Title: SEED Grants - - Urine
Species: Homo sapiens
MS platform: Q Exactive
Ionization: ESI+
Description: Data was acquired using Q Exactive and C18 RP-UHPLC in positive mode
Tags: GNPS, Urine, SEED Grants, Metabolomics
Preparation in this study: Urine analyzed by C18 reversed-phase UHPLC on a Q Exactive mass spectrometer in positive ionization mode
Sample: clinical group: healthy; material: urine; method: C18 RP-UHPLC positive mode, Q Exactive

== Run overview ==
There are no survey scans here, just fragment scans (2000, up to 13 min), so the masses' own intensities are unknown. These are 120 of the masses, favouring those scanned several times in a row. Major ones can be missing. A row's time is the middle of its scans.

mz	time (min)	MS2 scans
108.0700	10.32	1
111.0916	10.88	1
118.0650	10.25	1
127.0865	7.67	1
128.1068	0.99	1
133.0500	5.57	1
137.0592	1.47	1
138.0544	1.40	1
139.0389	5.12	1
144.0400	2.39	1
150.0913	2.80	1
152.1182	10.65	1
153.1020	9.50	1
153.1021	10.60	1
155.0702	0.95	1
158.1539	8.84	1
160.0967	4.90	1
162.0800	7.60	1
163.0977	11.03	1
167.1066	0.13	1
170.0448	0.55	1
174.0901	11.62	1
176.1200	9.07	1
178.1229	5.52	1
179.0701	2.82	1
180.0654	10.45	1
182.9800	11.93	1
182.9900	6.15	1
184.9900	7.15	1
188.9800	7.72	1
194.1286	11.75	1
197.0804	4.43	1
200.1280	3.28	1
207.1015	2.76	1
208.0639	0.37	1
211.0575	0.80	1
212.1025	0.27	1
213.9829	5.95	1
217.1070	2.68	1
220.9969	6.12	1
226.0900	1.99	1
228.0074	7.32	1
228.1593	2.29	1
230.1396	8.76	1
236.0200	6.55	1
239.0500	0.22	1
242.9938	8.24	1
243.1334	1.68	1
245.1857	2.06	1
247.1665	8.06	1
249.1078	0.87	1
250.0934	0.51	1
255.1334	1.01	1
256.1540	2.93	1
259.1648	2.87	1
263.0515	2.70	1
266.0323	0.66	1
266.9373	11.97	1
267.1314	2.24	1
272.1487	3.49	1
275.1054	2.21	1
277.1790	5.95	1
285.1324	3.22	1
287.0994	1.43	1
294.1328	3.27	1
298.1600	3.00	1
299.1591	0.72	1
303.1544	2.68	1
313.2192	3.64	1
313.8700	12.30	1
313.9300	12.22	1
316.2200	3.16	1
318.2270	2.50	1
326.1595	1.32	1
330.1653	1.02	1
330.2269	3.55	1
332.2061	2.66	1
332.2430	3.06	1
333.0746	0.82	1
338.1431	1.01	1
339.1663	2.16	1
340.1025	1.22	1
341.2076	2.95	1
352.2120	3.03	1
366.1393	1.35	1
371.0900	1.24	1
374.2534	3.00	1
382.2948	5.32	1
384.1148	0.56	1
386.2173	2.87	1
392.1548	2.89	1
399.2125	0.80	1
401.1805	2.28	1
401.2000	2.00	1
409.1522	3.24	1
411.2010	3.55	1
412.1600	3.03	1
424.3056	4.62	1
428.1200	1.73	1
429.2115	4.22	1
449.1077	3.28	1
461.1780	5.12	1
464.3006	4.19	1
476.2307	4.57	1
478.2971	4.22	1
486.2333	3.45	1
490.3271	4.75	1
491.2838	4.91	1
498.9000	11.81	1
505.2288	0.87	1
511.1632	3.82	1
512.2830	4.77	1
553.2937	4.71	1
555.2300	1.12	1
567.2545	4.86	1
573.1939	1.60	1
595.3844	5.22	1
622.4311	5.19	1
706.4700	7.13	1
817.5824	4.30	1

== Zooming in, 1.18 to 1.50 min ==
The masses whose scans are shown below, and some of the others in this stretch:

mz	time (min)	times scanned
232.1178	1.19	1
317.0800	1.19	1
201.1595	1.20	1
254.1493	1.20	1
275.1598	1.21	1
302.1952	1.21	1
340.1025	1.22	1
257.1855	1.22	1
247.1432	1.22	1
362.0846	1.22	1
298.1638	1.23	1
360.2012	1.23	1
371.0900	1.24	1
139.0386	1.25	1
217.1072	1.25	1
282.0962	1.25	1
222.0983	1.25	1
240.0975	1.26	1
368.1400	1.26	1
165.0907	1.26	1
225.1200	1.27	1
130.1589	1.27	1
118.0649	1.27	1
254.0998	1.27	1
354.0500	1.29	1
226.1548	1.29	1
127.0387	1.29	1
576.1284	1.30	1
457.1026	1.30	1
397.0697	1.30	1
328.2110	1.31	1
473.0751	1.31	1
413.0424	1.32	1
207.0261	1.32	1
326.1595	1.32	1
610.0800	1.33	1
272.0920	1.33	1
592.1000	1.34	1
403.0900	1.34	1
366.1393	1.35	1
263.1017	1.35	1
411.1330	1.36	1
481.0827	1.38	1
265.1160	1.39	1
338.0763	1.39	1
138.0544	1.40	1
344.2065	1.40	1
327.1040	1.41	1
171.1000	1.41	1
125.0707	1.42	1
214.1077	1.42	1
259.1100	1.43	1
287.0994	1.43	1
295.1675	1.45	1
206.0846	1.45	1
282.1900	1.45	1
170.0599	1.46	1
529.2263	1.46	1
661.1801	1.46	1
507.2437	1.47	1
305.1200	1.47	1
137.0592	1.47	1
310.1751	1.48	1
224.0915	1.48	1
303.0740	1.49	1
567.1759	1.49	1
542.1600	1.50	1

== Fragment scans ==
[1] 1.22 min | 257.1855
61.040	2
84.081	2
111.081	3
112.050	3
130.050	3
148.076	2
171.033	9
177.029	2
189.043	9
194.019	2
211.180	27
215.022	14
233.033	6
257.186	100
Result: The ion is C13H25N2O3+. This scan alone may not settle the call.

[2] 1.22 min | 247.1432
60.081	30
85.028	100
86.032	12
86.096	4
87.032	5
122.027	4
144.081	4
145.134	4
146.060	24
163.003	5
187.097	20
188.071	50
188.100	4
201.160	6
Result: [M]+ of C14H19N2O2, probably Hypaphorine, C[N+](C)(C)C(Cc1c[nH]c2ccccc12)C(=O)O. (p = 0.86).
Candidates for C14H19N2O2 [M]+, with the chance of each: Hypaphorine, C[N+](C)(C)C(Cc1c[nH]c2ccccc12)C(=O)O 86%; not listed 14%
Peaks: 60.081: C3H10N+ protonated trimethylamine; 85.028: C4H5O2+; 86.096: C5H12N+; 144.081: C10H10N+; 146.060: C9H8NO+; 188.071: C11H10NO2+ (piece *C(Cc1c[nH]c2ccccc12)C(=O)O)

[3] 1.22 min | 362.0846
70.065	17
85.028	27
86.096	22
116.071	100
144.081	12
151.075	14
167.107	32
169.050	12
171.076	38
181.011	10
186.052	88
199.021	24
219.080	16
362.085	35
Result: C15H17NNaO8+; most likely C15H17NO8 as [M+Na]+. No structure assigned. This scan alone may not settle the call. (p = 0.70).
Peaks: 70.065: C4H8N+; 85.028: C4H5O2+; 86.096: C5H12N+; 116.071: C5H10NO2+; 144.081: C10H10N+; 151.075: C9H11O2+; 167.107: C10H15O2+; 169.050: C8H9O4+; 181.011: C6H6NaO5+; 186.052: C9H9NNaO2+; 199.021: C6H8NaO6+; 362.085: precursor

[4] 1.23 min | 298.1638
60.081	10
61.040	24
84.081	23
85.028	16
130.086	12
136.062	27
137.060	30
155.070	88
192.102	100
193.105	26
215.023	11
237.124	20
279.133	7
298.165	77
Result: C15H24NO5+; most likely C15H23NO5 as [M+H]+. No structure assigned. This scan alone may not settle the call. (p = 0.79).
Peaks: 60.081: C3H10N+; 84.081: C5H10N+; 85.028: C4H5O2+; 130.086: C6H12NO2+; 137.060: C8H9O2+; 155.070: C8H11O3+; 192.102: C11H14NO2+; 298.165: precursor

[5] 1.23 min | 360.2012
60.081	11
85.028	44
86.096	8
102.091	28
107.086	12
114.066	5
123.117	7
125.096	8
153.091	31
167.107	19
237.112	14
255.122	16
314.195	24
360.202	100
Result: Tentatively the lipid CAR 10:2;O3 (C17H29NO7, [M+H]+). (p = 0.55).
Peaks: 60.081: C3H10N+; 85.028: C4H5O2+; 86.096: C5H12N+; 102.091: C5H12NO+; 107.086: C8H11+; 123.117: C9H15+; 125.096: C8H13O+; 153.091: C9H13O2+; 167.107: C10H15O2+; 255.122: C13H19O5+; 314.195: C16H28NO5+; 360.202: precursor

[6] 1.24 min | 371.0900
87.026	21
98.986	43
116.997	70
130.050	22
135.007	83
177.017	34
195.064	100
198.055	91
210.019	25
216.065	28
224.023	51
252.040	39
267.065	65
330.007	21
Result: Fragments with one fitting formula: 130.050 C5H8NO3+. Candidate ion formulas, none certain: C18H16ClN4O3+, score 0.08.

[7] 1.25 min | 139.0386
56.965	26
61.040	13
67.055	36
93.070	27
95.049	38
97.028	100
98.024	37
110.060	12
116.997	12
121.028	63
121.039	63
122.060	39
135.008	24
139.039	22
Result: C7H7O3+; most likely C7H6O3 as [M+H]+. No structure assigned.

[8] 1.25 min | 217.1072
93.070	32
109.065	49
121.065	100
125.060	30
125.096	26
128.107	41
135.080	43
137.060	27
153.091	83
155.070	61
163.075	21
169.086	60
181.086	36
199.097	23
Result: C10H17O5+; most likely C10H16O5 as [M+H]+. No structure assigned. (p = 0.82).
Peaks: 93.070: C7H9+; 109.065: C7H9O+; 121.065: C8H9O+; 125.060: C7H9O2+; 125.096: C8H13O+; 135.080: C9H11O+; 137.060: C8H9O2+; 153.091: C9H13O2+; 155.070: C8H11O3+; 163.075: C10H11O2+; 169.086: C9H13O3+; 181.086: C10H13O3+; 199.097: C10H15O4+

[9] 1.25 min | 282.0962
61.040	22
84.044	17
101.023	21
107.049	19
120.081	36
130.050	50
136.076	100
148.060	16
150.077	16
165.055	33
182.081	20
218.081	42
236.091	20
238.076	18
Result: [M+H]+ of C13H15NO6, probably O=C(O)CCC(=O)NC(Cc1ccc(O)cc1)C(=O)O. (p = 0.72).
Candidates for C13H15NO6 [M+H]+, with the chance of each: O=C(O)CCC(=O)NC(Cc1ccc(O)cc1)C(=O)O 72%; not listed 28%
Peaks: 84.044: C4H6NO+; 101.023: C4H5O3+ (piece *C(=O)CCC(=O)O); 107.049: C7H7O+ hydroxybenzyl; 120.081: C8H10N+ phenylalanine immonium; 130.050: C5H8NO3+; 136.076: C8H10NO+ tyrosine immonium; 148.060: C5H10NO4+; 165.055: C9H9O3+ (piece *C(Cc1ccc(O)cc1)C(=O)O); 182.081: C9H12NO3+ (piece *NC(Cc1ccc(O)cc1)C(=O)O); 218.081: C12H12NO3+; 236.091: C12H14NO4+

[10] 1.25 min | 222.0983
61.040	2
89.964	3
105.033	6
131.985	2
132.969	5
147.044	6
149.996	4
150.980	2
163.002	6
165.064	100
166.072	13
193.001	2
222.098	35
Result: [M+H]+ of C9H11N5O2; best candidate, uncertain: Isosepiapterin, CCC(=O)C1=Nc2c([nH]c(N)nc2=O)NC1. (p = 0.62).
Candidates, with the chance of each: Isosepiapterin, CCC(=O)C1=Nc2c([nH]c(N)nc2=O)NC1 as [M+H]+ 62%; Dihydrobiopterin, CC(O)C(O)C1=Nc2c([nH]c(N)nc2=O)NC1 as [M+H-H2O]+ 8%; not listed 30%
Peaks: 165.064: C6H7N5O+•; 166.072: C6H8N5O+; 222.098: precursor

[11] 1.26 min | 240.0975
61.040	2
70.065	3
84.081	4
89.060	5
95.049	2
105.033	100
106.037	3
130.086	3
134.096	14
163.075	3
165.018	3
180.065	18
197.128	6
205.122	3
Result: The ion is C10H14N3O4+. This scan alone may not settle the call. (p = 0.96).
Peaks: 84.081: C5H10N+; 89.060: C4H9O2+; 105.033: C7H5O+; 134.096: C9H12N+; 180.065: C9H10NO3+

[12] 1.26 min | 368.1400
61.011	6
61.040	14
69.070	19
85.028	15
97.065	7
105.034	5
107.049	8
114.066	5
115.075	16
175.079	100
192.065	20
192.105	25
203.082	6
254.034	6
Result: Fragments with one fitting formula: 115.075 C6H11O2+, 107.049 C7H7O+, 97.065 C6H9O+, 85.028 C4H5O2+, 69.070 C5H9+.

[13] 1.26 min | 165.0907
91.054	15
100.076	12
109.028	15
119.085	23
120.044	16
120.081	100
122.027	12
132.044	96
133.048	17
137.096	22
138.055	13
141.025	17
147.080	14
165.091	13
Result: Mass differences fit H2O to 147.080, CO to 137.096, CH2O2 to 119.085, C4H8 to 109.028. Fragments with one fitting formula: 137.096 C9H13O+, 120.081 C8H10N+, 119.085 C9H11+, 109.028 C6H5O2+, 91.054 C7H7+.

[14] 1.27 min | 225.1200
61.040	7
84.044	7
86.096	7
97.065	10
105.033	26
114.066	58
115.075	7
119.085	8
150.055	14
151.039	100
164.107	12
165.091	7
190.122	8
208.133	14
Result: Fragments with one fitting formula: 115.075 C6H11O2+, 97.065 C6H9O+, 86.096 C5H12N+, 84.044 C4H6NO+.

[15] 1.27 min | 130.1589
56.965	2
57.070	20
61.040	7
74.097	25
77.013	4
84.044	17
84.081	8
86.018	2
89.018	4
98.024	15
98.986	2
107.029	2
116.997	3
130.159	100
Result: The ion is C8H20N+.

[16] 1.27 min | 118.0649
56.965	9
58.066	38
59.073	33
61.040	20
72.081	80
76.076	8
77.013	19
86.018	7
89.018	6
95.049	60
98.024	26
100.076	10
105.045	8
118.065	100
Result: Tentative composition C8H8N+.

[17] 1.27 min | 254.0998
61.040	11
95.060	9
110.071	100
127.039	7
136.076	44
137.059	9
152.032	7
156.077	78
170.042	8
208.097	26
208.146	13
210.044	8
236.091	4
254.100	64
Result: The ion is C10H17NNaO5+. This ion alone may not settle the call.

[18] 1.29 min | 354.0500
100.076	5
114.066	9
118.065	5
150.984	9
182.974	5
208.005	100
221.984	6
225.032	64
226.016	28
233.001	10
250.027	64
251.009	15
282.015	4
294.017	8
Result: Fragments with one fitting formula: 114.066 C4H8N3O+, 100.076 C5H10NO+. Candidate ion formulas, none certain: C12H12N5O6S+, score 0.42.

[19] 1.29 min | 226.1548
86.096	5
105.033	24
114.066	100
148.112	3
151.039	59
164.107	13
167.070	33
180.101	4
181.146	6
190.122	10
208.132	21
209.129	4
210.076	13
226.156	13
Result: C11H20N3O2+; most likely C11H19N3O2 as [M+H]+. No structure assigned. (p = 0.78).
Peaks: 86.096: C5H12N+; 105.033: C7H5O+; 114.066: C4H8N3O+; 164.107: C10H14NO+; 226.156: precursor

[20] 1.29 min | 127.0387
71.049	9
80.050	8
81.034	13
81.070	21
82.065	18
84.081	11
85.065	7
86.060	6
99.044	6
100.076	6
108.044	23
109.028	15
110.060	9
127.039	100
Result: Mass differences fit H2O to 109.028, CO to 99.044, CH2O2 to 81.034. Fragments with one fitting formula: 109.028 C6H5O2+, 99.044 C5H7O2+, 81.034 C5H5O+, 71.049 C4H7O+.

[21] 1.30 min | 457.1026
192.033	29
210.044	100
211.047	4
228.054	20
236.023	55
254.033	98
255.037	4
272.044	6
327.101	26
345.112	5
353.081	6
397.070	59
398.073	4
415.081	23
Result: Candidate ion formulas, none certain: C17H21N4O9S+, score 0.13.

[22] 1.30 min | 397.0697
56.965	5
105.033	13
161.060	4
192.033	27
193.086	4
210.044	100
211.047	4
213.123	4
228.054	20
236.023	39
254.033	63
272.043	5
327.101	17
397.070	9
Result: Candidate ion formulas, none certain: C16H17N2O8S+, score 0.75. The first would be C16H16N2O8S as [M+H]+. Under C16H17N2O8S+: assigned product ions: 254.033 C7H12NO7S+, 236.023 C7H10NO6S+, 210.044 C6H12NO5S+, 192.033 C6H10NO4S+, 161.060 C10H9O2+, 105.033 C7H5O+.

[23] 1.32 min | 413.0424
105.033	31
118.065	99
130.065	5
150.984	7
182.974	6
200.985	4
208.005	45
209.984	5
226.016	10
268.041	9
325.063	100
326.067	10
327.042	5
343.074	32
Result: Reads as iron adduct ion (FeC18H17N2O6+). (p = 0.65)

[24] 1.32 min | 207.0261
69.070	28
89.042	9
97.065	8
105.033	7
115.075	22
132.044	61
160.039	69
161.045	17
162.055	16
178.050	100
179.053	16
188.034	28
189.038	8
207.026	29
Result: Tentative composition C8H8NaO5+. This ion alone may not settle the call. Much of the strong signal is not assigned to this ion.

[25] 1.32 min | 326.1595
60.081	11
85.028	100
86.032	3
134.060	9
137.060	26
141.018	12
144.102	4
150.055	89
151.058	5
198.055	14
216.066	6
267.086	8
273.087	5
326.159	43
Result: Tentative composition C16H24NO6+. (p = 0.59).
Peaks: 60.081: C3H10N+; 85.028: C4H5O2+; 134.060: C8H8NO+; 137.060: C8H9O2+; 141.018: C6H5O4+; 150.055: C8H8NO2+; 267.086: C13H15O6+; 326.159: precursor

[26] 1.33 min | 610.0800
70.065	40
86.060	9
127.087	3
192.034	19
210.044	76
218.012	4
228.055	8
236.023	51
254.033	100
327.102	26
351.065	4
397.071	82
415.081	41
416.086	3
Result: Fragments with one fitting formula: 86.060 C4H8NO+, 70.065 C4H8N+.

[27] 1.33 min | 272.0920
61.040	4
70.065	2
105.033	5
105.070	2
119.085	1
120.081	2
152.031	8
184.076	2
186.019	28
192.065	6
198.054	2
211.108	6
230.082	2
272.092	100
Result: C10H19NNaO4S+; most likely C10H19NO4S as [M+Na]+. No structure assigned. (p = 0.89).
Candidates for C10H19NO4S [M+Na]+, with the chance of each: N-acetylfelinine*, CC(=O)NC(CSC(C)(C)CCO)C(=O)O 38%; not listed 62%
Peaks: 70.065: C4H8N+; 105.033: C7H5O+; 105.070: C8H9+; 119.085: C9H11+; 120.081: C8H10N+; 152.031: C5H7NNaO3+; 184.076: C7H15NNaOS+; 186.019: C5H9NNaO3S+; 230.082: C8H17NNaO3S+; 272.092: precursor

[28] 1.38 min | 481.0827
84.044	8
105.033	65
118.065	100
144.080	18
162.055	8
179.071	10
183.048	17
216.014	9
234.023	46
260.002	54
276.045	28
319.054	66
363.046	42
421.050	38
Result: Fragments with one fitting formula: 144.080 C10H10N+, 118.065 C8H8N+, 84.044 C4H6NO+.

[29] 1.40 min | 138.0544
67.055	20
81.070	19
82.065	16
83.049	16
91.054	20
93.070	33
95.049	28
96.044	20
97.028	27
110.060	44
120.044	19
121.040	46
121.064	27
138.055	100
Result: The ion is C7H8NO2+.

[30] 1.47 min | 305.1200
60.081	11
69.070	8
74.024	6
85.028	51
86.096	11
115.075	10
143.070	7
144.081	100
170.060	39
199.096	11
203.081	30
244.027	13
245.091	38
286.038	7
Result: Fragments with one fitting formula: 143.070 C7H11O3+, 115.075 C6H11O2+, 86.096 C5H12N+, 85.028 C4H5O2+, 74.024 C2H4NO2+, 69.070 C5H9+, 60.081 C3H10N+.

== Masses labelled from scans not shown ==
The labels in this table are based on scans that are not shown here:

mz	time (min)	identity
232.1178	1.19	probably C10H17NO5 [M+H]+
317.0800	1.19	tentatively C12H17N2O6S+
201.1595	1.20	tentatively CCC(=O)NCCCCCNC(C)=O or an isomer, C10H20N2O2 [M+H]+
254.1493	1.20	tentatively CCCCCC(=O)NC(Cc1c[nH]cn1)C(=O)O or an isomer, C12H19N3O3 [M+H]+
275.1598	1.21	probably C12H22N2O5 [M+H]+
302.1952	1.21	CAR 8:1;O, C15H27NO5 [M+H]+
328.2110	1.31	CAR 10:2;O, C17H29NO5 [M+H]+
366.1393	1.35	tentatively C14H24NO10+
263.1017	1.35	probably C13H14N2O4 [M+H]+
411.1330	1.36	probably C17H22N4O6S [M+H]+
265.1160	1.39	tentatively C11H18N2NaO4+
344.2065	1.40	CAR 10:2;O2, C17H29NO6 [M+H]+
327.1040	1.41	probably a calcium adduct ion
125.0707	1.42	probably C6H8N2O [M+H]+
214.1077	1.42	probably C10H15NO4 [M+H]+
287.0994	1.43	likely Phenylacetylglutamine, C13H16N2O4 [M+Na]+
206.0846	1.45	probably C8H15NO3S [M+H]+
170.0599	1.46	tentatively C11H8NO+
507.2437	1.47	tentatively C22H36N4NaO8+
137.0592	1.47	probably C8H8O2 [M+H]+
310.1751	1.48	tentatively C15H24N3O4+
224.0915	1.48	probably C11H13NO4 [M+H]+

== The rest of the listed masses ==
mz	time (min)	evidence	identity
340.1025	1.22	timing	probably [M+H]+ of the molecule that gives 362.0846 (C15H17NO8)
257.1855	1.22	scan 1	probably C13H25N2O3+
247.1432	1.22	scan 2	likely Hypaphorine, C14H19N2O2 [M]+
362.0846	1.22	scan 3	probably C15H17NO8 [M+Na]+
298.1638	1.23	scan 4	probably C15H23NO5 [M+H]+
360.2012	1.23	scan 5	tentatively CAR 10:2;O3, C17H29NO7 [M+H]+
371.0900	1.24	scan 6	unknown
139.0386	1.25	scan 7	probably C7H6O3 [M+H]+
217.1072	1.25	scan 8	probably C10H16O5 [M+H]+
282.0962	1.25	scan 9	likely O=C(O)CCC(=O)NC(Cc1ccc(O)cc1)C(=O)O, C13H15NO6 [M+H]+
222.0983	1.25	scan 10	tentatively Isosepiapterin, C9H11N5O2 [M+H]+
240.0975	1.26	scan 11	probably C10H14N3O4+
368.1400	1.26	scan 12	unknown
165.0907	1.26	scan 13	unknown
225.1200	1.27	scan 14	unknown
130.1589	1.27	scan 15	probably C8H20N+
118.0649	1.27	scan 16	tentatively C8H8N+
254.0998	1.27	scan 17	probably C10H17NNaO5+
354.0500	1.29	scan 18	unknown
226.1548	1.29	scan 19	probably C11H19N3O2 [M+H]+
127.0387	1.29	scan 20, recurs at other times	unknown (perhaps background, or a peak's tail)
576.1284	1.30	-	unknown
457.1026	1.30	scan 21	unknown
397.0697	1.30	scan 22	unknown
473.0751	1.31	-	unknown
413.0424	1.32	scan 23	probably an iron adduct ion
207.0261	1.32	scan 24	tentatively C8H8NaO5+ (the spectrum may be mixed)
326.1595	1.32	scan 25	tentatively C16H24NO6+
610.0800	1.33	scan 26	unknown
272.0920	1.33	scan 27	probably C10H19NO4S [M+Na]+
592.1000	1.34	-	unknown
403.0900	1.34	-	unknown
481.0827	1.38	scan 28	unknown
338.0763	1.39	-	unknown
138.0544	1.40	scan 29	probably C7H8NO2+
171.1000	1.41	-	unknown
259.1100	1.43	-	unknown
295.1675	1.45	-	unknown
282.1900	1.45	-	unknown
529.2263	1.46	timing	probably [2M+H]+ of the molecule that gives 287.0994 (likely Phenylacetylglutamine)
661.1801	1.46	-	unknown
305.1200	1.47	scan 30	unknown
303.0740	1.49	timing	probably [M+K]+ of the molecule that gives 287.0994 (likely Phenylacetylglutamine)
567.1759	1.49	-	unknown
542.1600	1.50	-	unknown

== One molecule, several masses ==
- At 1.22 min, 2 masses probably come from one molecule, C15H17NO8: 362.0846 [M+Na]+ and 340.1025 [M+H]+.
- At 1.43 min, 3 masses probably come from one molecule, likely Phenylacetylglutamine (C13H16N2O4): 287.0994 [M+Na]+, 303.0740 [M+K]+ and 529.2263 [2M+H]+.